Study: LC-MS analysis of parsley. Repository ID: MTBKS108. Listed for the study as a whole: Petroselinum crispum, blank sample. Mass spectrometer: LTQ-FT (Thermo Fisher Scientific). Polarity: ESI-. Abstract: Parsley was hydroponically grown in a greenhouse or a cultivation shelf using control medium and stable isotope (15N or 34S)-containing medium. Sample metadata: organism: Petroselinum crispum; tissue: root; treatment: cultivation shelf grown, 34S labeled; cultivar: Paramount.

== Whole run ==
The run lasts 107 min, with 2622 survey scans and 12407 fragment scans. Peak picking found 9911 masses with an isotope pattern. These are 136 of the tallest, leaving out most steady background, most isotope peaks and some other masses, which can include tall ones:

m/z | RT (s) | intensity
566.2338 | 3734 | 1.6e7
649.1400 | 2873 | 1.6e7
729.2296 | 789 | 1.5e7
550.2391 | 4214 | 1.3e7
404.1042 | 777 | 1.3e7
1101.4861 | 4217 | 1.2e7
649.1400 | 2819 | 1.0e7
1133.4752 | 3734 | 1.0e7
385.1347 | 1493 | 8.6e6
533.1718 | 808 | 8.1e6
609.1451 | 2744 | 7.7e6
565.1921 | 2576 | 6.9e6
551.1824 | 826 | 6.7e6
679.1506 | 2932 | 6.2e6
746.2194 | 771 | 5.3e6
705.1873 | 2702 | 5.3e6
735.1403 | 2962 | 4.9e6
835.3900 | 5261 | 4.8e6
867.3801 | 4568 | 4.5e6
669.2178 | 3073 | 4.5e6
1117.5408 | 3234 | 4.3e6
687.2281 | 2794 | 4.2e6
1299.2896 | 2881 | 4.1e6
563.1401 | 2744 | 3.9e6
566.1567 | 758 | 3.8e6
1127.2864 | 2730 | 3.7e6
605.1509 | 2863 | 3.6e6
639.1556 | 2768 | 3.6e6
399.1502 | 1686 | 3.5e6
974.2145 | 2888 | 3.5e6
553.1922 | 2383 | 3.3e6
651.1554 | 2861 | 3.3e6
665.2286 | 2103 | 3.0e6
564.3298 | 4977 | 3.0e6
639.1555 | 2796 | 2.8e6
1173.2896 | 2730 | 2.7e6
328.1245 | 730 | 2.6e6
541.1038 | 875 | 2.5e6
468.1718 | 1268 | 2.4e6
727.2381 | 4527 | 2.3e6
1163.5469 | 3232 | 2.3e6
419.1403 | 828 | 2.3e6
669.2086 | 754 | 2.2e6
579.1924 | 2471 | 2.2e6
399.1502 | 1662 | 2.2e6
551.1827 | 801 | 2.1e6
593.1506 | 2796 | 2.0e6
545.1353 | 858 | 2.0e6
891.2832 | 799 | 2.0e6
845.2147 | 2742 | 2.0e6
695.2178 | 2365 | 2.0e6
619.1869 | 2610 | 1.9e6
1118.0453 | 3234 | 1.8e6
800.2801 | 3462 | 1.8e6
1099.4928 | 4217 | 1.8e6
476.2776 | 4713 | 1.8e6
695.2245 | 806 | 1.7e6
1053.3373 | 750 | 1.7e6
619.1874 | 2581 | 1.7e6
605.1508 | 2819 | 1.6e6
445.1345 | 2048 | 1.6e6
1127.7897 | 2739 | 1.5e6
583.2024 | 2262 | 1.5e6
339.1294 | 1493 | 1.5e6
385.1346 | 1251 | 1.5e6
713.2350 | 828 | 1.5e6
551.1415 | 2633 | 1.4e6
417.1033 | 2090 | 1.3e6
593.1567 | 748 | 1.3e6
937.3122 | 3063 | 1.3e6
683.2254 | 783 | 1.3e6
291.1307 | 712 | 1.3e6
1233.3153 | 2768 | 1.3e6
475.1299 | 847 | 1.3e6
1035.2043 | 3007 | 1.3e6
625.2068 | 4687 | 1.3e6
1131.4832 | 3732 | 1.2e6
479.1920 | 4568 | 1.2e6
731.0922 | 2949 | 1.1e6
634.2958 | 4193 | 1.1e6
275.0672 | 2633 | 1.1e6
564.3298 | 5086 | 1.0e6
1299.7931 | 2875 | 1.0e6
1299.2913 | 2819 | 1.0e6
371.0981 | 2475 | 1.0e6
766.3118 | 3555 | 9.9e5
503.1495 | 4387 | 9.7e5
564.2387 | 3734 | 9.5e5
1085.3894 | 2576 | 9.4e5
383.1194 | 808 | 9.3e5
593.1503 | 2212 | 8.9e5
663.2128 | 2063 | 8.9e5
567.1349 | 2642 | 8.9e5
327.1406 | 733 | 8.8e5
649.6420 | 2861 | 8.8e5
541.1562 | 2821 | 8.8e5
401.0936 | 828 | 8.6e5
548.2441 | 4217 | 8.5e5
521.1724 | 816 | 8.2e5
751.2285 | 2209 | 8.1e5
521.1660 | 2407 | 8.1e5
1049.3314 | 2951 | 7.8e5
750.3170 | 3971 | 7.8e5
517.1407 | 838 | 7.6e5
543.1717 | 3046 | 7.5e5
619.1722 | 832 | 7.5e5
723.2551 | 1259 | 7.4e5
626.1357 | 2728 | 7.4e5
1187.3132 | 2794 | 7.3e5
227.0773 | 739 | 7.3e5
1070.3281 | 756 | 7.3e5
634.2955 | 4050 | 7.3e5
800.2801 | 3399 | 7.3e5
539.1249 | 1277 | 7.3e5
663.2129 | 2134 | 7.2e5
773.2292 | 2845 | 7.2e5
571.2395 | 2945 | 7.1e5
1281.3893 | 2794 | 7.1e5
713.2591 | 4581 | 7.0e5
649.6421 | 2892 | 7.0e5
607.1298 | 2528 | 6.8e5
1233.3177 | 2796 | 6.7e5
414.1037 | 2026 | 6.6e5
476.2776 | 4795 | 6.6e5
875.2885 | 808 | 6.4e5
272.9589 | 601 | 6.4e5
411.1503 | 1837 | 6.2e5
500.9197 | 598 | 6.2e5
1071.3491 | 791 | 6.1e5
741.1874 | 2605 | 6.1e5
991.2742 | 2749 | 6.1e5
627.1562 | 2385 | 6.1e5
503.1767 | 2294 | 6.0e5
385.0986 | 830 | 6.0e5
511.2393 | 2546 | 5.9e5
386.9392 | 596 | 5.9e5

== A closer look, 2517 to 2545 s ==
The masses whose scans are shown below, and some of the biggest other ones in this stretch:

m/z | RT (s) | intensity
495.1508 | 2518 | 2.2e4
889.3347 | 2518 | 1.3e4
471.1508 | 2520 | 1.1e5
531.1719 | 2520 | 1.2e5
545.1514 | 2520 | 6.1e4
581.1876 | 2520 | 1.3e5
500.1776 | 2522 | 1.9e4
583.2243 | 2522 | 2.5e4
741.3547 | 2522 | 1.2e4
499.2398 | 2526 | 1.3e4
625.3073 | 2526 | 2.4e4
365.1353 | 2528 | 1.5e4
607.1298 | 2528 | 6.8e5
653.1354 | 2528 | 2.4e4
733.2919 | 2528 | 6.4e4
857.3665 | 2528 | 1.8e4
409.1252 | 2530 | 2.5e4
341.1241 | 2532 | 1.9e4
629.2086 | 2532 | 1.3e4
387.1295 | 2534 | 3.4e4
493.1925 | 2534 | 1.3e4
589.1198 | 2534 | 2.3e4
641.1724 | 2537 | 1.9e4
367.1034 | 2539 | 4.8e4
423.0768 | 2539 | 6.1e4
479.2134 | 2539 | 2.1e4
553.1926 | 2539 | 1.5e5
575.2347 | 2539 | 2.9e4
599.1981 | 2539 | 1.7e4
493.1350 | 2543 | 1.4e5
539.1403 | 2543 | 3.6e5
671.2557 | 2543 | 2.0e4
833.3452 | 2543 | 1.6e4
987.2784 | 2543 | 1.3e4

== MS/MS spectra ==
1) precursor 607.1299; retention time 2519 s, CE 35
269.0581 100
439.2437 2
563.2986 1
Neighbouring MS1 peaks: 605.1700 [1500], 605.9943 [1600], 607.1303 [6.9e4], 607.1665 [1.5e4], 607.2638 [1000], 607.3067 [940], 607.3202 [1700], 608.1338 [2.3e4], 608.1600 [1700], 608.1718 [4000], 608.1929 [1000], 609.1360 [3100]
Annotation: Ion formula probably C27H27O16-. This scan alone may not settle the call.

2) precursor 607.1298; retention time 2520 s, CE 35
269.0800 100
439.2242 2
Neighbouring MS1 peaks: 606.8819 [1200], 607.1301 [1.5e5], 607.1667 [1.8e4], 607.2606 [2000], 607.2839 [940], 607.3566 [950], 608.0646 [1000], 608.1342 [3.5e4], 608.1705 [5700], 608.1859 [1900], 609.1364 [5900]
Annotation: Ion formula probably C27H27O16-. This scan alone may not settle the call.

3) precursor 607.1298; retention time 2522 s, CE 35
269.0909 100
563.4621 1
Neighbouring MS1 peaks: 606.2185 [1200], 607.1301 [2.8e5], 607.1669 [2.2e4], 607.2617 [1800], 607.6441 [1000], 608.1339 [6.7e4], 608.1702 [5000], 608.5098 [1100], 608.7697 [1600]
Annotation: Ion formula probably C27H27O16-. This scan alone may not settle the call. Some main peaks are unassigned, so the spectrum may be mixed.

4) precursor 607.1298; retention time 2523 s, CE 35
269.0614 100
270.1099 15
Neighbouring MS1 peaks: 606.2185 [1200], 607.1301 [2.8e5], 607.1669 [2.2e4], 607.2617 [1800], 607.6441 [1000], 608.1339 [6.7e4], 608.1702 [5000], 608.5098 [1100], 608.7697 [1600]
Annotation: Ion formula probably C27H27O16-.
Annotated peaks:
  270.1099 = C13H18O6-•

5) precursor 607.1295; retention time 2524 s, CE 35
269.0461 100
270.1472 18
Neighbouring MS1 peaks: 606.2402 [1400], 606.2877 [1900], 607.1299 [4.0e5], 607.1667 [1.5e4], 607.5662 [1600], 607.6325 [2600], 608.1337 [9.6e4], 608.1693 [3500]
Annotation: Ion formula probably C27H27O16-.
Annotated peaks:
  269.0461 = C15H9O5-

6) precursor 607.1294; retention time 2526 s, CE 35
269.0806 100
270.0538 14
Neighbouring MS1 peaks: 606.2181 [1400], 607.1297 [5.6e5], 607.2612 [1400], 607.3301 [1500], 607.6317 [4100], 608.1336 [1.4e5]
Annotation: Ion formula probably C27H27O16-. This scan alone may not settle the call.

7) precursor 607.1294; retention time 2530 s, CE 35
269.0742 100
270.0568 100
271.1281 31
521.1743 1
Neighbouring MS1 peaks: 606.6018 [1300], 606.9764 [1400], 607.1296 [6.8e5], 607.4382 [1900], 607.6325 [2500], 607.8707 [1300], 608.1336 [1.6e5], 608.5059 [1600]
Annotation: Ion formula probably C27H27O16-. This scan alone may not settle the call. Some main peaks are unassigned, so the spectrum may be mixed.

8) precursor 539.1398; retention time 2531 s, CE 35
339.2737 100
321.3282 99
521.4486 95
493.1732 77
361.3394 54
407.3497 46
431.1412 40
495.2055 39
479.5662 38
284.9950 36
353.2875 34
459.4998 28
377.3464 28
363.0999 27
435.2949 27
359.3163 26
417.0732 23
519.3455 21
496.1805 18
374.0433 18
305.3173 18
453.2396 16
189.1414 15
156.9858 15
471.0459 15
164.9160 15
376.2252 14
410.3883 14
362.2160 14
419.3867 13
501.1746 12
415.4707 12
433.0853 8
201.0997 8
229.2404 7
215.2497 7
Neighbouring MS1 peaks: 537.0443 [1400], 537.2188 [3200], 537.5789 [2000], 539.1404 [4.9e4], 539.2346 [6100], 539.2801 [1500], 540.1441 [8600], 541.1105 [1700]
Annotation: Ion formula probably C24H27O14-. This scan alone may not settle the call. Some main peaks are unassigned, so the spectrum may be mixed.

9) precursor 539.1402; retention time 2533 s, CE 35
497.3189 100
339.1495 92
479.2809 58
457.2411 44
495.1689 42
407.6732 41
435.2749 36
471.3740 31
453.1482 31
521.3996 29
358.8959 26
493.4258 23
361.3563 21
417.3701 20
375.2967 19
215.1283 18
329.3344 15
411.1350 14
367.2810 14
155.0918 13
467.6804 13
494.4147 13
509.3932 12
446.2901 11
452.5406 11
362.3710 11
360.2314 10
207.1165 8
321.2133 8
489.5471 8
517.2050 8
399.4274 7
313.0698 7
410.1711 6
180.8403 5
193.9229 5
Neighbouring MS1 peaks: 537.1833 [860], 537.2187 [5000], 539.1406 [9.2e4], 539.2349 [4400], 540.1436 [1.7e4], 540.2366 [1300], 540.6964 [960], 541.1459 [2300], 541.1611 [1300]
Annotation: Ion formula probably C24H27O14-. This scan alone may not settle the call. Some main peaks are unassigned, so the spectrum may be mixed.

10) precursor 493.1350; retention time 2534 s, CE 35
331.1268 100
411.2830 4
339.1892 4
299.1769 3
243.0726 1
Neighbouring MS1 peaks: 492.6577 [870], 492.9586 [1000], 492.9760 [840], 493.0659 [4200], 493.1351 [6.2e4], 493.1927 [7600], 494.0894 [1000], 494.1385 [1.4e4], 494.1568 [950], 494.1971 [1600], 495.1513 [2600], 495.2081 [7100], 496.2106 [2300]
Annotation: Elutes with scan 8, and together they fit one molecule, C23H26O12, as [M+HCOO]- there and [M-H]- here. So this ion is probably C23H25O12-.

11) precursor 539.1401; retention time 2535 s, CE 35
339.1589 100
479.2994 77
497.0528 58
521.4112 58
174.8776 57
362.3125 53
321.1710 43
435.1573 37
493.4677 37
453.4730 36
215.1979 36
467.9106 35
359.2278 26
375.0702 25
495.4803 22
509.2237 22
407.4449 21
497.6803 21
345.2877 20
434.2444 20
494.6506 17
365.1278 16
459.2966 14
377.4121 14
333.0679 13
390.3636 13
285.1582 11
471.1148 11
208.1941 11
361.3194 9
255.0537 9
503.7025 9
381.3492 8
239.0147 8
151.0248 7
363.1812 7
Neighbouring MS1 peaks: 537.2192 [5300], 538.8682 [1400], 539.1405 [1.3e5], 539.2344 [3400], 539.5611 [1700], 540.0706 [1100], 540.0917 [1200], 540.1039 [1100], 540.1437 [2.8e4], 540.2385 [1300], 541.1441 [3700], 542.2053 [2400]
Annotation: Ion formula probably C24H27O14-. Some main peaks are unassigned, so the spectrum may be mixed.

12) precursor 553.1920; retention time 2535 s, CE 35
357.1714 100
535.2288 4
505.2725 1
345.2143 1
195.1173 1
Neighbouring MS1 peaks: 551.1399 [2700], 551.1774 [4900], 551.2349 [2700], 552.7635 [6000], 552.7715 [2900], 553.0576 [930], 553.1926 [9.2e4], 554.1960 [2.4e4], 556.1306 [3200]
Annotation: Candidate ion formulas, none certain: C26H33O13-, score 0.84. If right, neutral C26H34O13, [M-H]-.

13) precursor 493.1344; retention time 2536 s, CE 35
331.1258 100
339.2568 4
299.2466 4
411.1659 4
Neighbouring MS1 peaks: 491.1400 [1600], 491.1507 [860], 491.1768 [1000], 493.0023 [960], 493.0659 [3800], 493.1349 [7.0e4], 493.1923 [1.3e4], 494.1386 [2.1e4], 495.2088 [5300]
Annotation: Comes out with scan 8, and together they fit one molecule, C23H26O12, as [M+HCOO]- there and [M-H]- here. That would make the ion C23H25O12-.

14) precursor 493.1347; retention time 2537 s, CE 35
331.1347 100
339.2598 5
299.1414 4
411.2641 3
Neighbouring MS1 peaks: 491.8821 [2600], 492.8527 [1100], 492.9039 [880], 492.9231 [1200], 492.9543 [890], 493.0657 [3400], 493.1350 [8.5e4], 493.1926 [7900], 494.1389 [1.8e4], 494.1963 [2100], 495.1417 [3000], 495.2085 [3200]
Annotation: Comes out with scan 8, and the two masses fit one molecule, C23H26O12, as [M+HCOO]- there and [M-H]- here. The ion is then C23H25O12-.

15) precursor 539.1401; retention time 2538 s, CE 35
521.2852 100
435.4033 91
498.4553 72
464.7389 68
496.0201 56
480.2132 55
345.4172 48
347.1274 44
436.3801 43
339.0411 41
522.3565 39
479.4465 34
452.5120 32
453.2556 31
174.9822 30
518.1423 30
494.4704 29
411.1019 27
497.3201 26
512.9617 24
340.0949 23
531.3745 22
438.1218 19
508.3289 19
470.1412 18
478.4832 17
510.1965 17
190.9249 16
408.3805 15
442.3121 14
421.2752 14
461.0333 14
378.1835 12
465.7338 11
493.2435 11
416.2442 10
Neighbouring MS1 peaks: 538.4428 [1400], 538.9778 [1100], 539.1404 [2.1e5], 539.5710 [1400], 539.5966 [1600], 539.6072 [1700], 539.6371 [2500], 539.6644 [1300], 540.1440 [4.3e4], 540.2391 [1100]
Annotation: Ion formula probably C24H27O14-. Some main peaks are unassigned, so the spectrum may be mixed.

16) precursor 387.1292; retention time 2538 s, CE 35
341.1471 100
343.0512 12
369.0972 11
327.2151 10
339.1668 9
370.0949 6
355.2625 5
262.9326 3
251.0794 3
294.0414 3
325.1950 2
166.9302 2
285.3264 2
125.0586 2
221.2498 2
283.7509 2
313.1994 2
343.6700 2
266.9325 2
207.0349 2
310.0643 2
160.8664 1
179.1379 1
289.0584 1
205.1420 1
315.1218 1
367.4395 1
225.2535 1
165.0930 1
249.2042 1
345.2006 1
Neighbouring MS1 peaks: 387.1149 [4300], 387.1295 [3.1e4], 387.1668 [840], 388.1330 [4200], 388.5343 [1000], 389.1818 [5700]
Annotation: Ion formula probably C17H23O10-. Some main peaks are unassigned, so the spectrum may be mixed.

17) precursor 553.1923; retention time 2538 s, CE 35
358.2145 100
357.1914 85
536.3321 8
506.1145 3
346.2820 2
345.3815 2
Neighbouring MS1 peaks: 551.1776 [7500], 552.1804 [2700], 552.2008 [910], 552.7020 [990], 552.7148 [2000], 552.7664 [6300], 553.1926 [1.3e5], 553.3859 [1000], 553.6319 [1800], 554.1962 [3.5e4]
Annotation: Candidate ion formulas, none certain: C26H33O13-, score 0.83. If right, neutral C26H34O13, [M-H]-.

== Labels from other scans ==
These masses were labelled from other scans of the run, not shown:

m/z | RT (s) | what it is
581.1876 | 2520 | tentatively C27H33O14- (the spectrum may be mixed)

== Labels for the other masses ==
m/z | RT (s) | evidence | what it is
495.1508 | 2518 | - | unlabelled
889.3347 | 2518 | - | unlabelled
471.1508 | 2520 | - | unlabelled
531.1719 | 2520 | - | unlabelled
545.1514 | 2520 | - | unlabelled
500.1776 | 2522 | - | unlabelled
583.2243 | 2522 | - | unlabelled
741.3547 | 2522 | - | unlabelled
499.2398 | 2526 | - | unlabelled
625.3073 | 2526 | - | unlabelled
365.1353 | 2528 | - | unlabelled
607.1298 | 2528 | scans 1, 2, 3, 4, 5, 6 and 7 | tentatively C27H27O16-
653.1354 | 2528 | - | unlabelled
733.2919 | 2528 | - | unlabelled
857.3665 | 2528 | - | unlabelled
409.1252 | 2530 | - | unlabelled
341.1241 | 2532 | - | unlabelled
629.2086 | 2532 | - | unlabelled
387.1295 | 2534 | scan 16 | tentatively C17H23O10- (the spectrum may be mixed)
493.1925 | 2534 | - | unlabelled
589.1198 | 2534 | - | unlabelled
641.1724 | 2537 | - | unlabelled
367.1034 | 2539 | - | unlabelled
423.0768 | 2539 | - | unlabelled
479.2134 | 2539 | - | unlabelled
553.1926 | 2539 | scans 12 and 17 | unlabelled
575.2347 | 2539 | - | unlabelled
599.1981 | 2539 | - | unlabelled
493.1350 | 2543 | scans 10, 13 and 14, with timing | probably [M-H]- of the molecule that gives 539.1403 (tentatively C23H26O12)
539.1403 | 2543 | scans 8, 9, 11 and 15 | tentatively C24H27O14- (the spectrum may be mixed), which with 493.1350 and 987.2784 fits [M+HCOO]- of C23H26O12
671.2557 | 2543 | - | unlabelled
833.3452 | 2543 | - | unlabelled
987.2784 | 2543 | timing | probably [2M-H]- of the molecule that gives 539.1403 (tentatively C23H26O12)

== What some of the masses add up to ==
- At 2543 s, 3 masses probably come from one molecule, C23H26O12: 539.1403 [M+HCOO]-, 493.1350 [M-H]- and 987.2784 [2M-H]-.